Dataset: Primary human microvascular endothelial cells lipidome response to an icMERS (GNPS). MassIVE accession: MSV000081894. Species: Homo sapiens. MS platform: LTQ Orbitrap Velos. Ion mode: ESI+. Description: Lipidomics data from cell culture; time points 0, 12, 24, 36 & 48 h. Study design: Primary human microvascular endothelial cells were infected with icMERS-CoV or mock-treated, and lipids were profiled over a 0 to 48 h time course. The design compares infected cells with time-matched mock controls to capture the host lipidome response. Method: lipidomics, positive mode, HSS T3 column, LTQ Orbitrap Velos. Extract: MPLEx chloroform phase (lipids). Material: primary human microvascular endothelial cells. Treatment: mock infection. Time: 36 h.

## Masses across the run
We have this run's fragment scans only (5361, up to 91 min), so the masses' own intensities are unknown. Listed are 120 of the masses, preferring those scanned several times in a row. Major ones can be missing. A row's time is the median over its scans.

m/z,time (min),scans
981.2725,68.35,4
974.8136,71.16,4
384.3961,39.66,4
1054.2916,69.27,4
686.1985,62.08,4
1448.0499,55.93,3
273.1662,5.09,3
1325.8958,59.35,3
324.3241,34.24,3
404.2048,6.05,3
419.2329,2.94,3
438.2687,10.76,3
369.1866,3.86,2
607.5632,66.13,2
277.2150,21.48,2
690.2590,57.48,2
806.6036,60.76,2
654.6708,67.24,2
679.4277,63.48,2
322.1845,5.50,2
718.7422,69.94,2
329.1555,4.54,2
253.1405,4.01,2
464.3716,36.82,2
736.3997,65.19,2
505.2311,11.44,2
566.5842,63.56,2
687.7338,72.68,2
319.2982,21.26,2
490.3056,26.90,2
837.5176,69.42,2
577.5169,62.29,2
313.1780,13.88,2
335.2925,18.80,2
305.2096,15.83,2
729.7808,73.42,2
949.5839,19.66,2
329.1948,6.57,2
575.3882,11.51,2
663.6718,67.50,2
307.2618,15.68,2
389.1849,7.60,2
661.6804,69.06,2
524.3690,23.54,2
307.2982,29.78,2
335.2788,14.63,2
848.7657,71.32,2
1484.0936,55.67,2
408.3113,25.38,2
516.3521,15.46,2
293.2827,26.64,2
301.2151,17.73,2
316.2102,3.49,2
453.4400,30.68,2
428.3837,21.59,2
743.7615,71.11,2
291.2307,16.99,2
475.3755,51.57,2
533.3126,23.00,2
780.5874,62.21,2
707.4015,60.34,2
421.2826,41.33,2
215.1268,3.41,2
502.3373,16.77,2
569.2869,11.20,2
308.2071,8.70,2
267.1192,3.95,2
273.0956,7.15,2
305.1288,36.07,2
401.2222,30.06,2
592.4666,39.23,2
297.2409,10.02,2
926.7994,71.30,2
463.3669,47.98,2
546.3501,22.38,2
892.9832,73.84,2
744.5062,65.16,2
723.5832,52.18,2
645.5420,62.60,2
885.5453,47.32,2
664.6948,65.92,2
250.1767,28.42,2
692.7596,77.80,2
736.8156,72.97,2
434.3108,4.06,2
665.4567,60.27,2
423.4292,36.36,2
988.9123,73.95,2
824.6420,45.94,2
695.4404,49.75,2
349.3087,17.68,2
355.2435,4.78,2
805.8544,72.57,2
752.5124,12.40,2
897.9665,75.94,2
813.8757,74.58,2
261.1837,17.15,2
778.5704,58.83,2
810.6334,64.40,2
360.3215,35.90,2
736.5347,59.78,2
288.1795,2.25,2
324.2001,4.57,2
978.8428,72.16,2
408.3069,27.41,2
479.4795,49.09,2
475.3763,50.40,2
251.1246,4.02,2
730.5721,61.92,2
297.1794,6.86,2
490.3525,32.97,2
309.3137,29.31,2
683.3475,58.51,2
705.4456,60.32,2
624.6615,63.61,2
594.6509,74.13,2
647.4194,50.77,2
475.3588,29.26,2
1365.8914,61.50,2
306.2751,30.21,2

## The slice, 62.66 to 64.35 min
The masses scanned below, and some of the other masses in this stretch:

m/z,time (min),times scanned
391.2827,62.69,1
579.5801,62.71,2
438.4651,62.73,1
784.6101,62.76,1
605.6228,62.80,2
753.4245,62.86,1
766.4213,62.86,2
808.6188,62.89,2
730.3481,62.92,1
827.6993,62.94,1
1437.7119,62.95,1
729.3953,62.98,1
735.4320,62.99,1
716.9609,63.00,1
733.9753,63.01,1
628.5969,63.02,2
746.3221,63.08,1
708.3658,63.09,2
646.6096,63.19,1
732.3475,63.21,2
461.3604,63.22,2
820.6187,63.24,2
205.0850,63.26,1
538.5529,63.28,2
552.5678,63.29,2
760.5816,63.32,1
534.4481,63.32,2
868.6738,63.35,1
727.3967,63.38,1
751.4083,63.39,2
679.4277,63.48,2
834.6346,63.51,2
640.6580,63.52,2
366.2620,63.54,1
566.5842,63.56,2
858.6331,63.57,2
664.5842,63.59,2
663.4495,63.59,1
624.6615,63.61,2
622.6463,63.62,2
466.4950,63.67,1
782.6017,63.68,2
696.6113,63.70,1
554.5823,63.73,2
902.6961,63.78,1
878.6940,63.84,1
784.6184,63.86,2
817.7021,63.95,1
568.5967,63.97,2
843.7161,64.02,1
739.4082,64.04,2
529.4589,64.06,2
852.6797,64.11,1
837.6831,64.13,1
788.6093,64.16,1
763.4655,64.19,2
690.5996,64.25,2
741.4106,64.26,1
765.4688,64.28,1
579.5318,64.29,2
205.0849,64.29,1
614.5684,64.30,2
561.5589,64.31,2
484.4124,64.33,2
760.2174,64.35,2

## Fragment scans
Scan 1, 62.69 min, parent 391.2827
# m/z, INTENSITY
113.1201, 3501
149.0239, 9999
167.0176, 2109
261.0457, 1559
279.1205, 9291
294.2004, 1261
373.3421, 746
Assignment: Best ion formula, uncertain: C24H39O4+. Much of the strong signal is not assigned to this ion.

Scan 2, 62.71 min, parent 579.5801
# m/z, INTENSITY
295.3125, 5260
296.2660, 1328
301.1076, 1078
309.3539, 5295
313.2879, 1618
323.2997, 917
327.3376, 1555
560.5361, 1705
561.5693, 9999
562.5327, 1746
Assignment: Losses from the precursor: H2O to 561.5693. Fragment formulas: 561.5693 C37H73N2O+, 313.2879 C23H37+. Best ion formula, uncertain: C37H75N2O2+.

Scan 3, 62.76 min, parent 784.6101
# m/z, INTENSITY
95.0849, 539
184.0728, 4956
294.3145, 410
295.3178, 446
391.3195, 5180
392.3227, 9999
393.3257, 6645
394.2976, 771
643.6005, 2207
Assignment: Best ion formula, uncertain: C45H85NO7P+. What was isolated is the M+2 isotope of that ion. Estimated probability 0.55.

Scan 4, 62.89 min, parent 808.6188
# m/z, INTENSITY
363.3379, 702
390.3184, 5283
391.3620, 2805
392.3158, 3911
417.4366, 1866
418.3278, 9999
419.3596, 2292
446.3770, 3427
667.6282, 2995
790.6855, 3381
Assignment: Composition C47H87NO7P+; not identified further. A better scan would help confirm this.

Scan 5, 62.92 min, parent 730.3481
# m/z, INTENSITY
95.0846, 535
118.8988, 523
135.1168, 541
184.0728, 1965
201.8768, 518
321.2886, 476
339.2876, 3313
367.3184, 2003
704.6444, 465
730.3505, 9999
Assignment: Fragments with one fitting formula: 135.1168 C10H15+, 95.0846 C7H11+. No confident formula. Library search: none.

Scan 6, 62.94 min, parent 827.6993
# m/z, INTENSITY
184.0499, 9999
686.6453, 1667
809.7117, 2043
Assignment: Best ion formula, uncertain: C48H95N2O8+. A better scan would help confirm this. Much of the strong signal is not assigned to this ion.

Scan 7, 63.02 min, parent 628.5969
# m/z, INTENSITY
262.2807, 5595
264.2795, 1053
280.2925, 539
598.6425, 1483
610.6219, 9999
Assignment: Composition C42H78NO2+; not identified further. A better scan would help confirm this. Much of the strong signal is not assigned to this ion.

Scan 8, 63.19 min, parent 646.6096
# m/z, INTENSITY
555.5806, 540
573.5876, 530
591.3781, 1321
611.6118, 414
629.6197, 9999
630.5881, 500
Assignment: Reads as inorganic or metal-containing ion. Estimated probability 0.65.

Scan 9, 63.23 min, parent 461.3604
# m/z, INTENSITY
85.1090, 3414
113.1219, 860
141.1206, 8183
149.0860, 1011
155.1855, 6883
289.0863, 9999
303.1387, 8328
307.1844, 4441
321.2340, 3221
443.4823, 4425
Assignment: Composition C29H49O4+; not identified further. A better scan would help confirm this. Much of the strong signal is not assigned to this ion.

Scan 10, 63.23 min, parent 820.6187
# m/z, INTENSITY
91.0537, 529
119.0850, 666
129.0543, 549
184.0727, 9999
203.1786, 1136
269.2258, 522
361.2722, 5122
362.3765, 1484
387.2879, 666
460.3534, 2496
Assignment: Fragments: 361.2722 C23H37O3+, 184.0727 C5H15NO4P+. [M+H]+ of PC O-40:6, C48H86NO7P (rule-based lipid annotation).

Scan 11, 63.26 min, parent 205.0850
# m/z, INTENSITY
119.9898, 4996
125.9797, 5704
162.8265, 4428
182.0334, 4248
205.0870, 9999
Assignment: Best ion formula, uncertain: C12H13O3+.

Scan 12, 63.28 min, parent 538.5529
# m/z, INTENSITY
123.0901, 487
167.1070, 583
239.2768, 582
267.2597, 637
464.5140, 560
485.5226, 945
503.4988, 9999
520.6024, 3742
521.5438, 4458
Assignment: Composition C35H72NO2+; not identified further. A better scan would help confirm this. Much of the strong signal is not assigned to this ion.

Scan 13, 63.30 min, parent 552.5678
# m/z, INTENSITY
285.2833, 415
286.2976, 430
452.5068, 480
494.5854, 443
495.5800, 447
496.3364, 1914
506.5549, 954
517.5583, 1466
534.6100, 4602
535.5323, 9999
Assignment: Best ion formula, uncertain: C36H74NO2+.

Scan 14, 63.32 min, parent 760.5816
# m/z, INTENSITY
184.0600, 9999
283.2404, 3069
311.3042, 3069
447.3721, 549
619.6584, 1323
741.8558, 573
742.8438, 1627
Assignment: Assigned ions: 283.2404 C21H31+, 184.0600 C8H10NO4+. A weak lead: PC 34:1, C42H83NO8P, [M]+. Estimated probability 0.56.

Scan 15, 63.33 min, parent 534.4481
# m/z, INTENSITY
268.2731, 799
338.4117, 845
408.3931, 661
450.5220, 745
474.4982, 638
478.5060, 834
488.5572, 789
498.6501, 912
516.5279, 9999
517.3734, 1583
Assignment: Composition C33H60NO4+; not identified further. A better scan would help confirm this.

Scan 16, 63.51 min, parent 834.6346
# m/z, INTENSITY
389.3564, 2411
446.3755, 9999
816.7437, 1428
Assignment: Best ion formula, uncertain: C49H89NO7P+. Estimated probability 0.51.

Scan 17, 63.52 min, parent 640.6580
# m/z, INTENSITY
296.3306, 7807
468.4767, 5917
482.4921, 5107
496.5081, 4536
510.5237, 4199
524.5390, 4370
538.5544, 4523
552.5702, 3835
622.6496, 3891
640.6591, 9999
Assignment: Best ion formula, uncertain: C41H86NO3+. This ion alone may not settle the call. Estimated probability 0.52.

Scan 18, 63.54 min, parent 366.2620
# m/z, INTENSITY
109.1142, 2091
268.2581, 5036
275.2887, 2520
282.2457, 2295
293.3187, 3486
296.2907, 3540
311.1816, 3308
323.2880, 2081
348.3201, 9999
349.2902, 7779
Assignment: Best ion formula, uncertain: C21H36NO4+.

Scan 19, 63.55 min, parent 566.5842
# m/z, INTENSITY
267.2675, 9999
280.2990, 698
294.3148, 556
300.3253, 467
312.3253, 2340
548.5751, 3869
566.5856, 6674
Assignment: Fragments: 548.5751 C37H74NO+, 312.3253 C20H42NO+, 300.3253 C19H42NO+, 294.3148 C20H40N+, 280.2990 C19H38N+, 267.2675 C18H35O+. Composition C37H76NO2+; not identified further. Estimated probability 0.99.

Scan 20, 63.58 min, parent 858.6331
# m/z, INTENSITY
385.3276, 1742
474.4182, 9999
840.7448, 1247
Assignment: A weak lead: PE 46:6, C51H90NO8P, [M+H-H2O]+. Estimated probability 0.54.

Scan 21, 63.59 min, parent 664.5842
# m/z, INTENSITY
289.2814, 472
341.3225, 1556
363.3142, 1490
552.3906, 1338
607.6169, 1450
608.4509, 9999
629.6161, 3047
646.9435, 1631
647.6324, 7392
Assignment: Best ion formula, uncertain: C41H78NO5+. A better scan would help confirm this. Much of the strong signal is not assigned to this ion.

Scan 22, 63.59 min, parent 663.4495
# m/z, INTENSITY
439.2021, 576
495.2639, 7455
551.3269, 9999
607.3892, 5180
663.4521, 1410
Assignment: Losses from the precursor: C4H8 to 607.3892. Fragment formulas: 551.3269 C34H48O4P+, 495.2639 C30H40O4P+. [M+H]+ of C42H63O4P; probably Tris(2,4-di-tert-butylphenyl)phosphate, CC(C)(C)c1ccc(OP(=O)(Oc2ccc(C(C)(C)C)cc2C(C)(C)C)Oc2ccc(C(C)(C)C)cc2C(C)(C)C)c(C(C)(C)C)c1 or a near isomer. Estimated probability 0.75.
Chance of each structure for C42H63O4P [M+H]+: Tris(2,4-di-tert-butylphenyl)phosphate, CC(C)(C)c1ccc(OP(=O)(Oc2ccc(C(C)(C)C)cc2C(C)(C)C)Oc2ccc(C(C)(C)C)cc2C(C)(C)C)c(C(C)(C)C)c1 0.40 | tris(3,5-ditert-butylphenyl) phosphate, CC(C)(C)c1cc(OP(=O)(Oc2cc(C(C)(C)C)cc(C(C)(C)C)c2)Oc2cc(C(C)(C)C)cc(C(C)(C)C)c2)cc(C(C)(C)C)c1 0.04 | none of these 0.56

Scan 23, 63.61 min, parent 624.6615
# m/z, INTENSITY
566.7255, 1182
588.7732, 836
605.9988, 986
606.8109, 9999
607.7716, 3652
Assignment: Composition C41H86NO2+; not identified further. A better scan would help confirm this.

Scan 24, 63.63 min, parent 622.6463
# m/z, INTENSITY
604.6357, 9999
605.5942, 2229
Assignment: Composition C41H84NO2+; not identified further. Estimated probability 0.93.

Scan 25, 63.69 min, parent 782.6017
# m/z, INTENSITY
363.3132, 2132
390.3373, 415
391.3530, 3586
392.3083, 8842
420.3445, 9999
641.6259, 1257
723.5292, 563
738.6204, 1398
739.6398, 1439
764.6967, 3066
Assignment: Assigned ions: 723.5292 C42H76O7P+, 420.3445 C26H46NO3+. Best ion formula, uncertain: C45H85NO7P+.

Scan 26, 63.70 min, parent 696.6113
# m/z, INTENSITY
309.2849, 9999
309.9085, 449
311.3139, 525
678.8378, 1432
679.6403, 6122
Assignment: Reads as inorganic or metal-containing ion. Estimated probability 0.65.

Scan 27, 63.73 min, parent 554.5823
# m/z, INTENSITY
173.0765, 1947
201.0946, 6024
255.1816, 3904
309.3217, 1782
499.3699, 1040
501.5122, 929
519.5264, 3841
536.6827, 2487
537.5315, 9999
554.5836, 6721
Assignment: Best ion formula, uncertain: C36H76NO2+. A better scan would help confirm this. Much of the strong signal is not assigned to this ion.

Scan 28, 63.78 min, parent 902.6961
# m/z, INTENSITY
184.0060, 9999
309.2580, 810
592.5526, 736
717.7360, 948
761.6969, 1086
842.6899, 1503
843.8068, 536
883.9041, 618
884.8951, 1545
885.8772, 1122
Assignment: Best ion formula, uncertain: C54H97NO7P+. A better scan would help confirm this. Estimated probability 0.79.

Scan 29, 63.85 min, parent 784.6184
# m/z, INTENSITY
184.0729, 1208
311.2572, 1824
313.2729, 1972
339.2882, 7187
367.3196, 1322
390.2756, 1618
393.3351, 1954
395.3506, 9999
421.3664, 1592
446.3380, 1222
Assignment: Peaks explained: 395.3506 C25H47O3+, 339.2882 C21H39O3+, 313.2729 C19H37O3+. Composition C45H87NO7P+; not identified further. Estimated probability 1.00. Likely class: Glycerophospholipids.

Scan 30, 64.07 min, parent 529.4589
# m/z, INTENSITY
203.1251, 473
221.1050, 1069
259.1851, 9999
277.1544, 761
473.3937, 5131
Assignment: Composition C35H61O3+; not identified further. A better scan would help confirm this. Much of the strong signal is not assigned to this ion.

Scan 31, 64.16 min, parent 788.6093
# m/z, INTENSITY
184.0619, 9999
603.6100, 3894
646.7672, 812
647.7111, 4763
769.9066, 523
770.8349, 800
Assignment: Best ion formula, uncertain: C44H87NO8P+. A better scan would help confirm this.

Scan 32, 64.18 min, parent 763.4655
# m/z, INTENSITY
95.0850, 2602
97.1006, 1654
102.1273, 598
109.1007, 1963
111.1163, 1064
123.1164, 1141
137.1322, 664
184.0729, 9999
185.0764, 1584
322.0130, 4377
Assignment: Fragments with one fitting formula: 123.1164 C9H15+, 111.1163 C8H15+, 109.1007 C8H13+, 97.1006 C7H13+, 95.0850 C7H11+. No confident formula. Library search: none.

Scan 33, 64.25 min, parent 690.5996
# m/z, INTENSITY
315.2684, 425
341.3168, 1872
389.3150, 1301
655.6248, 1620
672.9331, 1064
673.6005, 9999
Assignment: Composition C43H80NO5+; not identified further. A better scan would help confirm this. Estimated probability 0.98.

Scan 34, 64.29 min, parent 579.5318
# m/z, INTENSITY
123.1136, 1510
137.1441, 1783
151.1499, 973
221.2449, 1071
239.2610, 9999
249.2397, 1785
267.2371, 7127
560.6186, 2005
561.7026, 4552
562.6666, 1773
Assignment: Composition C37H71O4+; not identified further. A better scan would help confirm this.

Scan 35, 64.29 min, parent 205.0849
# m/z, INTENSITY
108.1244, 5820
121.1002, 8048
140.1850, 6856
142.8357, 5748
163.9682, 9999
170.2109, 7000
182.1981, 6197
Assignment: Best ion formula, uncertain: C12H13O3+. A better scan would help confirm this.

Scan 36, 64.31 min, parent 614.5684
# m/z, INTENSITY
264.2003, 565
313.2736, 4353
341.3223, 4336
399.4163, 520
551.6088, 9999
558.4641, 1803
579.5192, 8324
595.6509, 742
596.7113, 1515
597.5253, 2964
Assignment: Assigned product ions: 399.4163 C26H55O2+, 313.2736 C19H37O3+. Best ion formula, uncertain: C37H76NO5+.

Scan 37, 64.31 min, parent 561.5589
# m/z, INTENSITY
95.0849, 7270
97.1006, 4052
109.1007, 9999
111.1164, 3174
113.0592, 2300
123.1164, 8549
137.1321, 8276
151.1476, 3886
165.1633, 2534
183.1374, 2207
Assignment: Peaks explained: 123.1164 C9H15+, 109.1007 C8H13+. Ion C38H73O2+, likely [M+H]+ of C38H72O2; structure open. Estimated probability 0.78.

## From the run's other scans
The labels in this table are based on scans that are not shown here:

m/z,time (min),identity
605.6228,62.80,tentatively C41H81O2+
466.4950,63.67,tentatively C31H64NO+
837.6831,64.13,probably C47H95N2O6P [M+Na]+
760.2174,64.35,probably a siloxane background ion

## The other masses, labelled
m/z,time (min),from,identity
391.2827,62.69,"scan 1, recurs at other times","tentatively C24H39O4+ (the spectrum may be mixed) (perhaps background, or a peak's tail)"
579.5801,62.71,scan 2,tentatively C37H75N2O2+
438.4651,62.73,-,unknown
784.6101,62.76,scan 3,perhaps an isotope peak of C45H85NO7P+
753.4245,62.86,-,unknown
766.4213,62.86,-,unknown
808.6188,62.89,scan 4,probably C47H87NO7P+
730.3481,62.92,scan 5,unknown
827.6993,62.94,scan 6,tentatively C48H95N2O8+ (the spectrum may be mixed)
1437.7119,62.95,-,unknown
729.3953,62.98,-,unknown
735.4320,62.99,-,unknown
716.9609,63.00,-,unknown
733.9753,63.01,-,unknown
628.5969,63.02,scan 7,probably C42H78NO2+ (the spectrum may be mixed)
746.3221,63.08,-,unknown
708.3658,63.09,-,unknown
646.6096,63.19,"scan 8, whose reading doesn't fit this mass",unknown
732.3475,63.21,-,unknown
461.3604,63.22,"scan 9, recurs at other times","probably C29H49O4+ (the spectrum may be mixed) (perhaps background, or a peak's tail)"
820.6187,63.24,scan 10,"PC O-40:6, C48H86NO7P [M+H]+"
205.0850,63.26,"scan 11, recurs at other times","tentatively C12H13O3+ (perhaps background, or a peak's tail)"
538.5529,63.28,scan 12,probably C35H72NO2+ (the spectrum may be mixed)
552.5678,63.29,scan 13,tentatively C36H74NO2+
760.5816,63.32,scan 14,"tentatively PC 34:1, C42H83NO8P [M]+"
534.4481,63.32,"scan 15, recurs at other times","probably C33H60NO4+ (perhaps background, or a peak's tail)"
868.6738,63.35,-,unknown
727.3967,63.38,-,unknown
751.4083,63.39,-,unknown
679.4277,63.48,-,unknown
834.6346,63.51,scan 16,tentatively C49H89NO7P+
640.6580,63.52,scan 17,tentatively C41H86NO3+
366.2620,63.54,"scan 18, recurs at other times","tentatively C21H36NO4+ (perhaps background, or a peak's tail)"
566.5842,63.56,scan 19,C37H76NO2+
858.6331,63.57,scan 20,"tentatively PE 46:6, C51H90NO8P [M+H-H2O]+"
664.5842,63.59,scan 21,tentatively C41H78NO5+ (the spectrum may be mixed)
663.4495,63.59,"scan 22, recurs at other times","likely Tris(2,4-di-tert-butylphenyl)phosphate or an isomer, C42H63O4P [M+H]+, usually a lab contaminant (perhaps background, or a peak's tail)"
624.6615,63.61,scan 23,probably C41H86NO2+
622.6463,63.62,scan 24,C41H84NO2+
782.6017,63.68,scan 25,tentatively C45H85NO7P+
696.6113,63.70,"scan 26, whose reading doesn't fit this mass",unknown
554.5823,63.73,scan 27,tentatively C36H76NO2+ (the spectrum may be mixed)
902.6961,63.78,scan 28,tentatively C54H97NO7P+
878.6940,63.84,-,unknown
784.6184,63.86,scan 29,C45H87NO7P+
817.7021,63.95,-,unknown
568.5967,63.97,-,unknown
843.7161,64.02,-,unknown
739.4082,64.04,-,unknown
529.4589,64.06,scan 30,probably C35H61O3+ (the spectrum may be mixed)
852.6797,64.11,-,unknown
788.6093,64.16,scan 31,tentatively C44H87NO8P+
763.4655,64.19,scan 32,unknown
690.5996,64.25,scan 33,probably C43H80NO5+
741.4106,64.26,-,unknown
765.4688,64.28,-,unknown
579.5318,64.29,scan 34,probably C37H71O4+
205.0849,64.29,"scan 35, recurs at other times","tentatively C12H13O3+ (perhaps background, or a peak's tail)"
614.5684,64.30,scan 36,tentatively C37H76NO5+
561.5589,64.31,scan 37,probably C38H72O2 [M+H]+
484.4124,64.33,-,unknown